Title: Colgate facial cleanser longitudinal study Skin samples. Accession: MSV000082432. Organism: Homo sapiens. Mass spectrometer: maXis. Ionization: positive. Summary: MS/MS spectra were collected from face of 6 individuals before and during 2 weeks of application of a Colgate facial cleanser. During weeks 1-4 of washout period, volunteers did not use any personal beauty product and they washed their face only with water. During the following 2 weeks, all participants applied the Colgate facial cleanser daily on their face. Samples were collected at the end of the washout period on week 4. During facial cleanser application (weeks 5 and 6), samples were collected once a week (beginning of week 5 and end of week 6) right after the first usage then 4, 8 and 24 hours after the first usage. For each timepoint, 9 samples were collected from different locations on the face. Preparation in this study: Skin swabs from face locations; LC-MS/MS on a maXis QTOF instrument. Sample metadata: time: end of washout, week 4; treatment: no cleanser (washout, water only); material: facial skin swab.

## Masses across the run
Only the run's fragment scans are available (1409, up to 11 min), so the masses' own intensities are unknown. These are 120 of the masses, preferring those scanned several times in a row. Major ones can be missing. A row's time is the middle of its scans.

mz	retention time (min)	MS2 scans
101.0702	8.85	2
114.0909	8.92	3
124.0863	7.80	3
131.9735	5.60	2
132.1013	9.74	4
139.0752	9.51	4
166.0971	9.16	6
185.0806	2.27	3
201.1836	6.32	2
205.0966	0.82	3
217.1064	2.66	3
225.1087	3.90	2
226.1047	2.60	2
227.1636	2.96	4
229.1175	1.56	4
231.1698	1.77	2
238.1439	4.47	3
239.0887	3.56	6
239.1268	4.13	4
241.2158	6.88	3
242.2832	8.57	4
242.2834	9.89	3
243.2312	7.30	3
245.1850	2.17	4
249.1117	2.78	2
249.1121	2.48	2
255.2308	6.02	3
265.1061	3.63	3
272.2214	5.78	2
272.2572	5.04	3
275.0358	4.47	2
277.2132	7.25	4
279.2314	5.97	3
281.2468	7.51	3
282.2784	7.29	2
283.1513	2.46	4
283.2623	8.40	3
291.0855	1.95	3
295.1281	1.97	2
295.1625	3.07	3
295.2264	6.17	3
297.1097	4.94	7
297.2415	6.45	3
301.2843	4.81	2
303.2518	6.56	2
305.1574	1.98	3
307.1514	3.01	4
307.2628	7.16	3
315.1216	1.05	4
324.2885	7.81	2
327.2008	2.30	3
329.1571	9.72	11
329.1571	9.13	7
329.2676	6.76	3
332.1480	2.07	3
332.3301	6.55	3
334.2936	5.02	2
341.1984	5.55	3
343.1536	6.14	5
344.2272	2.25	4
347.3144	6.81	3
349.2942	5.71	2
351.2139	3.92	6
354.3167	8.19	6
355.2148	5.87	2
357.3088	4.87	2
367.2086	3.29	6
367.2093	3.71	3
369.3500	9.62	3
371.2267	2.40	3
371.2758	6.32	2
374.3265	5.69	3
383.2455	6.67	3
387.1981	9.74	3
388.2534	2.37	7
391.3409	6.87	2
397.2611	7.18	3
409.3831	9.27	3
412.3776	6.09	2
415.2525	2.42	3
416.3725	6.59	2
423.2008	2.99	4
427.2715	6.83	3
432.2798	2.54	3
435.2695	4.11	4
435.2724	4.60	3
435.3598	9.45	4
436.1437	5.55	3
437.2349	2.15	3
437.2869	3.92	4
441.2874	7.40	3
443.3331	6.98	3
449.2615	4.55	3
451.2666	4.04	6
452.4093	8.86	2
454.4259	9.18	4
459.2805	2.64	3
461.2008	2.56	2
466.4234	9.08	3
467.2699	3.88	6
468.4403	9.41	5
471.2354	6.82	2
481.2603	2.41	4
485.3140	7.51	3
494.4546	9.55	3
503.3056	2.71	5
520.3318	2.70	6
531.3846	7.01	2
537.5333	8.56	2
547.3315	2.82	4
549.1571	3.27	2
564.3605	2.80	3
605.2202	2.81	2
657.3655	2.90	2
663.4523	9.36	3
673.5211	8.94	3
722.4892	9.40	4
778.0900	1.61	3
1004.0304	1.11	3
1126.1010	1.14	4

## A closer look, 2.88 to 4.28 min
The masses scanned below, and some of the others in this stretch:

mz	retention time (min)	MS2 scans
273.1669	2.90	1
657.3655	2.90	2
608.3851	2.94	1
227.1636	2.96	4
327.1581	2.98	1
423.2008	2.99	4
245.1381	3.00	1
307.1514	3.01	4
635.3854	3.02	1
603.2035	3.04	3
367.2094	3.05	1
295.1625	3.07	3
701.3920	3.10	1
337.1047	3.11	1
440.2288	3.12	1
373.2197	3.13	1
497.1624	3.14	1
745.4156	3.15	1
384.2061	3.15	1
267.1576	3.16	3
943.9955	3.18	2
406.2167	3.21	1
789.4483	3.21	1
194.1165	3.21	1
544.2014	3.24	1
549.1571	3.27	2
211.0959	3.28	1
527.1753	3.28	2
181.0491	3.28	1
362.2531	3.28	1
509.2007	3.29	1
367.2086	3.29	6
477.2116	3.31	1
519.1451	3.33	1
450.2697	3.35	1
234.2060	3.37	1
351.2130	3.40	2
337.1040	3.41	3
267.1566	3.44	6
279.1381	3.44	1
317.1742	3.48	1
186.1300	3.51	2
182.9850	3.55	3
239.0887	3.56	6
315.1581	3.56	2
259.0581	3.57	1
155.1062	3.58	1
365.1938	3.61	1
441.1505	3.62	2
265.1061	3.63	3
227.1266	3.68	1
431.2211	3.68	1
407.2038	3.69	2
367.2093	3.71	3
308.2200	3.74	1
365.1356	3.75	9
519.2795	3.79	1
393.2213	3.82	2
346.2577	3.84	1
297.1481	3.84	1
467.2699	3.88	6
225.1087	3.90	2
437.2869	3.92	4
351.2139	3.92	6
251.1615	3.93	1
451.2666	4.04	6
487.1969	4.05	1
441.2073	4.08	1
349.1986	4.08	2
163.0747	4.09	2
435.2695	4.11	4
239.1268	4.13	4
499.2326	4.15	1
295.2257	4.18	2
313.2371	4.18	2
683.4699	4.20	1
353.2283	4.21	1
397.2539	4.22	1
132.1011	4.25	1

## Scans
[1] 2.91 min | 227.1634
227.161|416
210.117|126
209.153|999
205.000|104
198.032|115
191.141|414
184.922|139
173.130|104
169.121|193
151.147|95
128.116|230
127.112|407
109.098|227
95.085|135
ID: Mass differences fit H2O to 209.153, 2 H2O to 191.141. C13H23O3+; most likely C13H22O3 as [M+H]+. No structure assigned. Estimated probability 0.72.

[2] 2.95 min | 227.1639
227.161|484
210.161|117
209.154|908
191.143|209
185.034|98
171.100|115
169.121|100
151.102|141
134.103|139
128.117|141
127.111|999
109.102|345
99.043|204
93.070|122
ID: Mass differences fit H2O to 209.154, 2 H2O to 191.143. C13H23O3+; most likely C13H22O3 as [M+H]+. No structure assigned. This scan alone may not settle the call. Estimated probability 0.90.

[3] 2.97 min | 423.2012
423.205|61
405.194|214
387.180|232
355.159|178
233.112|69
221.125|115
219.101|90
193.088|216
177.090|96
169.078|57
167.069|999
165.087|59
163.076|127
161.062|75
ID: Mass differences fit 2 H2O to 387.180. C22H31O8+; most likely C22H30O8 as [M+H]+. No structure assigned. This scan alone may not settle the call. Estimated probability 0.75.
Chance of each structure for C22H30O8 [M+H]+:
5,5'-Dimethoxysecoisolariciresinol, COc1cc(CC(CO)C(CO)Cc2cc(OC)c(O)c(OC)c2)cc(OC)c1O, p=0.31
1,4-bis(3,4,5-trimethoxyphenyl)butane-1,4-diol, COc1cc(C(O)CCC(O)c2cc(OC)c(OC)c(OC)c2)cc(OC)c1OC, p=0.07
something else, p=0.62

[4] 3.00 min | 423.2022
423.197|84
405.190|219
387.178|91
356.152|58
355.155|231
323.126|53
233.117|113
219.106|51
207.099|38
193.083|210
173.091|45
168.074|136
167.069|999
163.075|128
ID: Mass differences fit H2O to 405.190. Tentatively 5,5'-Dimethoxysecoisolariciresinol, COc1cc(CC(CO)C(CO)Cc2cc(OC)c(O)c(OC)c2)cc(OC)c1O (C22H30O8, [M+H]+). Estimated probability 0.56. Class: Dibenzylbutane lignans.
Chance of each structure for C22H30O8 [M+H]+:
5,5'-Dimethoxysecoisolariciresinol, COc1cc(CC(CO)C(CO)Cc2cc(OC)c(O)c(OC)c2)cc(OC)c1O, p=0.56
something else, p=0.44

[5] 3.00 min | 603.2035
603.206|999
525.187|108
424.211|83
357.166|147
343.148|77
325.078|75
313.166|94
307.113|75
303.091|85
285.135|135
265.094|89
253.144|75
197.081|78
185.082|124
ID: Best ion formula, uncertain: C28H36NaO13+. Estimated probability 0.58.

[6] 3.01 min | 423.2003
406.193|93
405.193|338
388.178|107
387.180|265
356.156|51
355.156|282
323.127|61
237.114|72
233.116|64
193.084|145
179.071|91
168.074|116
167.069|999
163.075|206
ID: Mass differences fit 2 H2O to 387.180. Tentatively 5,5'-Dimethoxysecoisolariciresinol, COc1cc(CC(CO)C(CO)Cc2cc(OC)c(O)c(OC)c2)cc(OC)c1O (C22H30O8, [M+H]+). Estimated probability 0.57. Class: Dibenzylbutane lignans.
Chance of each structure for C22H30O8 [M+H]+:
5,5'-Dimethoxysecoisolariciresinol, COc1cc(CC(CO)C(CO)Cc2cc(OC)c(O)c(OC)c2)cc(OC)c1O, p=0.57
something else, p=0.43

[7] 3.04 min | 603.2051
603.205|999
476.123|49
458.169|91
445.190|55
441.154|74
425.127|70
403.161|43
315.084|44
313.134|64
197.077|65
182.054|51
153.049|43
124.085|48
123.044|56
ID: Mass differences fit C6H10O5 to 441.154. Best ion formula, uncertain: C28H36NaO13+. This scan alone may not settle the call. Estimated probability 0.81.

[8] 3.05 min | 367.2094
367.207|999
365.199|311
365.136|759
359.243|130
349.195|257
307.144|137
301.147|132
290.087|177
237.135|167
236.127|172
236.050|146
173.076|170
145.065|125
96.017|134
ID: Best ion formula, uncertain: C18H32NaO6+. This scan alone may not settle the call. Much of the strong signal is not assigned to this ion.

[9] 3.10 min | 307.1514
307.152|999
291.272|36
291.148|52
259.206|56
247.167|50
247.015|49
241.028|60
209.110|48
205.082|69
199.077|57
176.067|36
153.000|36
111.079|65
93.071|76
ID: Best ion formula, uncertain: C15H24NaO5+. This scan alone may not settle the call.

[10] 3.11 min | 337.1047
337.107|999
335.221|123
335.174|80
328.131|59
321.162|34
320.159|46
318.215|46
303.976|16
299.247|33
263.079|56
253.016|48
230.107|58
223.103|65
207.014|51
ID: Best ion formula, uncertain: C18H18NaO5+. Another ion of the same compound would help confirm this.

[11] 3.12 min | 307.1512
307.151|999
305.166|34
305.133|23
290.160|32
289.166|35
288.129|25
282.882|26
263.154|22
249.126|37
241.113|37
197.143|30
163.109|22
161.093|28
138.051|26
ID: Mass differences fit C6H10O4 to 161.093. Best ion formula, uncertain: C15H24NaO5+. This scan alone may not settle the call.

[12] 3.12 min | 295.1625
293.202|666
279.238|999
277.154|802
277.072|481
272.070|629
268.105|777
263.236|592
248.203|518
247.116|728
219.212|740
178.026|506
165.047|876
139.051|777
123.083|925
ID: Mass differences fit H2O to 277.154. Best ion formula, uncertain: C15H23N2O4+. This scan alone may not settle the call. Much of the strong signal is not assigned to this ion.

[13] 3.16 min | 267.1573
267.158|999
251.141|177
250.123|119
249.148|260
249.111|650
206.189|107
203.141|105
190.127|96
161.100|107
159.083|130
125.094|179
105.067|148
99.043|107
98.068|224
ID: Mass differences fit H2O to 249.148, CH2O2 + H2O to 203.141. Composition C15H23O4+; not identified further. This scan alone may not settle the call.

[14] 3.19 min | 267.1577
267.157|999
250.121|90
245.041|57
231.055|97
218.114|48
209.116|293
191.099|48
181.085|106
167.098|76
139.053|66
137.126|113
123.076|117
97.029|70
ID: Composition C15H23O4+; not identified further. This scan alone may not settle the call.

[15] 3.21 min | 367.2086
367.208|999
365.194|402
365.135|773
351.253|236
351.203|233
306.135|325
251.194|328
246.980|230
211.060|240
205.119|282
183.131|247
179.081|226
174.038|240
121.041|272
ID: Best ion formula, uncertain: C18H32NaO6+. This scan alone may not settle the call. Much of the strong signal is not assigned to this ion.

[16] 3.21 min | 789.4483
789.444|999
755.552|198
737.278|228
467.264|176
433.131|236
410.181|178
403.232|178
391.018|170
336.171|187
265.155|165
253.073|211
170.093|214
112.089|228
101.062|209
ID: Best ion formula, uncertain: C34H70NaO18+. Another ion of the same compound would help confirm this.

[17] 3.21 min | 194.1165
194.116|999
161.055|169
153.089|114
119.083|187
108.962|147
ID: Best ion formula, uncertain: C11H16NO2+.

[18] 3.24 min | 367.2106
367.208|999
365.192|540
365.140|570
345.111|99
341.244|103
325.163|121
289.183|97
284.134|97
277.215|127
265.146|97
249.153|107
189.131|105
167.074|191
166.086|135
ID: Mass differences fit C3H6 to 325.163. No formula scored well. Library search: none.

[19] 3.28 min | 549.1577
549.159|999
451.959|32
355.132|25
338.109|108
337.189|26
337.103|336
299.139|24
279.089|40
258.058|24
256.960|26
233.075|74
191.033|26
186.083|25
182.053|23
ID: Best ion formula, uncertain: C24H30NaO13+. This scan alone may not settle the call. Estimated probability 0.79.

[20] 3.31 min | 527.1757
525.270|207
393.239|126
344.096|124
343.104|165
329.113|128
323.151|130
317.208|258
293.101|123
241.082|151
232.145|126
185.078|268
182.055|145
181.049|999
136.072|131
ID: Best ion formula, uncertain: C24H31O13+. Estimated probability 0.84.
Chance of each structure for C24H30O13 [M+H]+:
COc1cc(C(=O)OCC2OC(Oc3cc(OC)c(OC)c(OC)c3)C(O)C(O)C2O)cc(OC)c1O, p=0.10
something else, p=0.90

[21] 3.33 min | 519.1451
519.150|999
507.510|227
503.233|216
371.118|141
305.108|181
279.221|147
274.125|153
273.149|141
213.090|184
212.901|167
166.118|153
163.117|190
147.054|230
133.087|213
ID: Composition C23H28NaO12+; not identified further. Another ion of the same compound would help confirm this. Much of the strong signal is not assigned to this ion.

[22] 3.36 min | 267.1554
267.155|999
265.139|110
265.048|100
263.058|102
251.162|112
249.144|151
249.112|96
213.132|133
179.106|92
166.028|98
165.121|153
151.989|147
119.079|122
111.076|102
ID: Mass differences fit H2O to 249.144. Composition C13H24NaO4+; not identified further. This scan alone may not settle the call.

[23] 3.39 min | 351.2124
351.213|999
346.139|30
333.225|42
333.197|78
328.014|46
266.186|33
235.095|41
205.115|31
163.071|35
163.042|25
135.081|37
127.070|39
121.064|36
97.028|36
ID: Best ion formula, uncertain: C18H32NaO5+. Another ion of the same compound would help confirm this.

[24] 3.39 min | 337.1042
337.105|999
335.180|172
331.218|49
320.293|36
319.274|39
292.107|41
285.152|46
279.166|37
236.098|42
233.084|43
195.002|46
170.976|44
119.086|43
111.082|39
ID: Best ion formula, uncertain: C18H18NaO5+. Another ion of the same compound would help confirm this.

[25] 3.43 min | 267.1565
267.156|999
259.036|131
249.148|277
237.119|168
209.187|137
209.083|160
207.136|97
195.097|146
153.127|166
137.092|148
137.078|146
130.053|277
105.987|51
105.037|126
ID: Mass differences fit C2H4O2 to 207.136. Composition C15H23O4+; not identified further. This scan alone may not settle the call.

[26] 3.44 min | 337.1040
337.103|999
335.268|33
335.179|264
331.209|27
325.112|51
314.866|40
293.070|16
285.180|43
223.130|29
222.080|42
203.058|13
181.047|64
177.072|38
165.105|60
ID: Composition C18H18NaO5+; not identified further. Another ion of the same compound would help confirm this.

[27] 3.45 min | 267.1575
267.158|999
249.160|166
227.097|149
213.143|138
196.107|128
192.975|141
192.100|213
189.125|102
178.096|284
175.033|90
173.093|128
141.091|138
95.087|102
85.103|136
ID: Composition C15H23O4+; not identified further. This scan alone may not settle the call. Much of the strong signal is not assigned to this ion.

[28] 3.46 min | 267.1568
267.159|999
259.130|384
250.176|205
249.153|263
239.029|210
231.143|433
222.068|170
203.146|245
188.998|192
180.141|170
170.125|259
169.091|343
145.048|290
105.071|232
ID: Composition C15H23O4+; not identified further. This scan alone may not settle the call. Much of the strong signal is not assigned to this ion.

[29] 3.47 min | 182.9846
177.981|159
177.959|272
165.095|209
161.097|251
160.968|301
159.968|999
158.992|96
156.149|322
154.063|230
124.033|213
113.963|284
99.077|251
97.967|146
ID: Reads as inorganic or metal-containing ion. This scan alone may not settle the call. Estimated probability 0.78.

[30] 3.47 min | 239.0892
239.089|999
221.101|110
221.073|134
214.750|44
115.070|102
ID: Best ion formula, uncertain: C10H16NaO5+. Another ion of the same compound would help confirm this.

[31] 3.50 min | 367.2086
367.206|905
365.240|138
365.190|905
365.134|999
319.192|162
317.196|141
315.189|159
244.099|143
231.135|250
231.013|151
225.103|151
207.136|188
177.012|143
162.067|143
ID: Best ion formula, uncertain: C18H32NaO6+. This scan alone may not settle the call.

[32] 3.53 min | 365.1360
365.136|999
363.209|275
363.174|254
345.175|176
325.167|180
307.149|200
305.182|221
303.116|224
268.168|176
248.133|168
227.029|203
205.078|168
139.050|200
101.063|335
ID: Best ion formula, uncertain: C20H22NaO5+. Another ion of the same compound would help confirm this. Much of the strong signal is not assigned to this ion.

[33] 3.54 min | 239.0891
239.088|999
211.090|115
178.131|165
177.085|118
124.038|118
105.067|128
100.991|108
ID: Best ion formula, uncertain: C10H16NaO5+. Another ion of the same compound would help confirm this.

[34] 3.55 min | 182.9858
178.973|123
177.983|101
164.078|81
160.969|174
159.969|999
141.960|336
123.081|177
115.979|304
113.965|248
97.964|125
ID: Reads as inorganic or metal-containing ion. Estimated probability 0.80.

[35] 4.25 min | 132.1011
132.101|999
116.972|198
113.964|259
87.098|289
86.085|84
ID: Best ion formula, uncertain: C6H14NO2+.

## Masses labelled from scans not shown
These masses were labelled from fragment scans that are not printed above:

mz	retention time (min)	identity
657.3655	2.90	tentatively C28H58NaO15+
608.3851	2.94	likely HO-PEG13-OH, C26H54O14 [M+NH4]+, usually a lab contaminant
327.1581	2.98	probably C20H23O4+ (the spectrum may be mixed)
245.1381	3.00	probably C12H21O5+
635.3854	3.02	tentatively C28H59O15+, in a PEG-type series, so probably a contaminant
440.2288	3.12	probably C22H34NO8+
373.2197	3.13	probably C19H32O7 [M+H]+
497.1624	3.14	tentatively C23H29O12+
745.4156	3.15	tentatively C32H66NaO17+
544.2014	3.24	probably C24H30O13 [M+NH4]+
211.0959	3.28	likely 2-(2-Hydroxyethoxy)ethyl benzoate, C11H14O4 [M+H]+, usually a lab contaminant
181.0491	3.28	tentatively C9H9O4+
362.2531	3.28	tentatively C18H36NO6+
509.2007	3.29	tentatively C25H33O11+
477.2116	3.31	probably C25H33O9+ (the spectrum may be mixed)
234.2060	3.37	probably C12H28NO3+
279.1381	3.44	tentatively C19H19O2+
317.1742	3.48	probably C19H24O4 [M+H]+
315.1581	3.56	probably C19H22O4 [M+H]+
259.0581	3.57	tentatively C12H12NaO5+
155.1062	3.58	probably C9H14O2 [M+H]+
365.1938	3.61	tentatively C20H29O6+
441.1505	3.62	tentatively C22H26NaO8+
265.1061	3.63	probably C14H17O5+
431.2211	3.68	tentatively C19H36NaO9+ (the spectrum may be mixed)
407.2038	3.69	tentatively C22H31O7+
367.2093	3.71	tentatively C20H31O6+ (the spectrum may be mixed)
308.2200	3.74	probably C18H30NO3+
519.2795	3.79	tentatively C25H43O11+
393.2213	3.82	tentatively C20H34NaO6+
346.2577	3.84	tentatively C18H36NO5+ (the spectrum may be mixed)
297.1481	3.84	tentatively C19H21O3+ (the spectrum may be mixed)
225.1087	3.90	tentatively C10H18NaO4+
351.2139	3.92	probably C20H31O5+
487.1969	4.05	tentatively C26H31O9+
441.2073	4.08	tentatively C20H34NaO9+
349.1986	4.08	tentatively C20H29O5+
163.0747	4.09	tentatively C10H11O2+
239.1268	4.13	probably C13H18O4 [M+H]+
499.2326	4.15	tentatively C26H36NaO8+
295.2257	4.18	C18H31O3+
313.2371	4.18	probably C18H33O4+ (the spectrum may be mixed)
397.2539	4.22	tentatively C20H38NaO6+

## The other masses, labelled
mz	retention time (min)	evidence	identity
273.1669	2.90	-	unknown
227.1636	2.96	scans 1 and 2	probably C13H22O3 [M+H]+
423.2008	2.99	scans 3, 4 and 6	tentatively 5,5'-Dimethoxysecoisolariciresinol, C22H30O8 [M+H]+
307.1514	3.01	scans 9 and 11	tentatively C15H24NaO5+
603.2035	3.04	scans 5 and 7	tentatively C28H36NaO13+
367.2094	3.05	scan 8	tentatively C18H32NaO6+ (the spectrum may be mixed)
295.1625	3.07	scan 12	tentatively C15H23N2O4+ (the spectrum may be mixed)
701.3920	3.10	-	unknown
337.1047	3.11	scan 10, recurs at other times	tentatively C18H18NaO5+ (perhaps background, or a peak's tail)
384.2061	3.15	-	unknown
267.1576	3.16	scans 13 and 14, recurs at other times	probably C15H23O4+ (perhaps background, or a peak's tail)
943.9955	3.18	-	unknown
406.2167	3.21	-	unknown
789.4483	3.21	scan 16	tentatively C34H70NaO18+
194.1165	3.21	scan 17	tentatively C11H16NO2+
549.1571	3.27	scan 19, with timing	probably [M+Na]+ of the molecule that gives 544.2014 (C24H30O13)
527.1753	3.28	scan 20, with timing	probably [M+H]+ of the molecule that gives 544.2014 (C24H30O13)
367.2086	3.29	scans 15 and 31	tentatively C18H32NaO6+ (the spectrum may be mixed)
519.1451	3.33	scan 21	probably C23H28NaO12+ (the spectrum may be mixed)
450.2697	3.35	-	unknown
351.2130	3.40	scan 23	tentatively C18H32NaO5+
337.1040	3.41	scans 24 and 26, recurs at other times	tentatively C18H18NaO5+ (perhaps background, or a peak's tail)
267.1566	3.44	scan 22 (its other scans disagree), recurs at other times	probably C13H24NaO4+ (perhaps background, or a peak's tail)
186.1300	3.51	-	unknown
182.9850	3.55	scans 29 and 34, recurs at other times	probably an inorganic or metal-containing ion (perhaps background, or a peak's tail)
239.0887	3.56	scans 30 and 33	tentatively C10H16NaO5+
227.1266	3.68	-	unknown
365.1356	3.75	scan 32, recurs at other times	tentatively C20H22NaO5+ (the spectrum may be mixed) (perhaps background, or a peak's tail)
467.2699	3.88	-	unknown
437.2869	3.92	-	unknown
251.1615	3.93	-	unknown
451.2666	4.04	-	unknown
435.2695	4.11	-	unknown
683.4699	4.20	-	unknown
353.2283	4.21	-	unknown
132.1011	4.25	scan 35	tentatively C6H14NO2+

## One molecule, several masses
- At 3.24 min, 3 masses probably come from one molecule, C24H30O13: 544.2014 [M+NH4]+, 527.1753 [M+H]+ and 549.1571 [M+Na]+.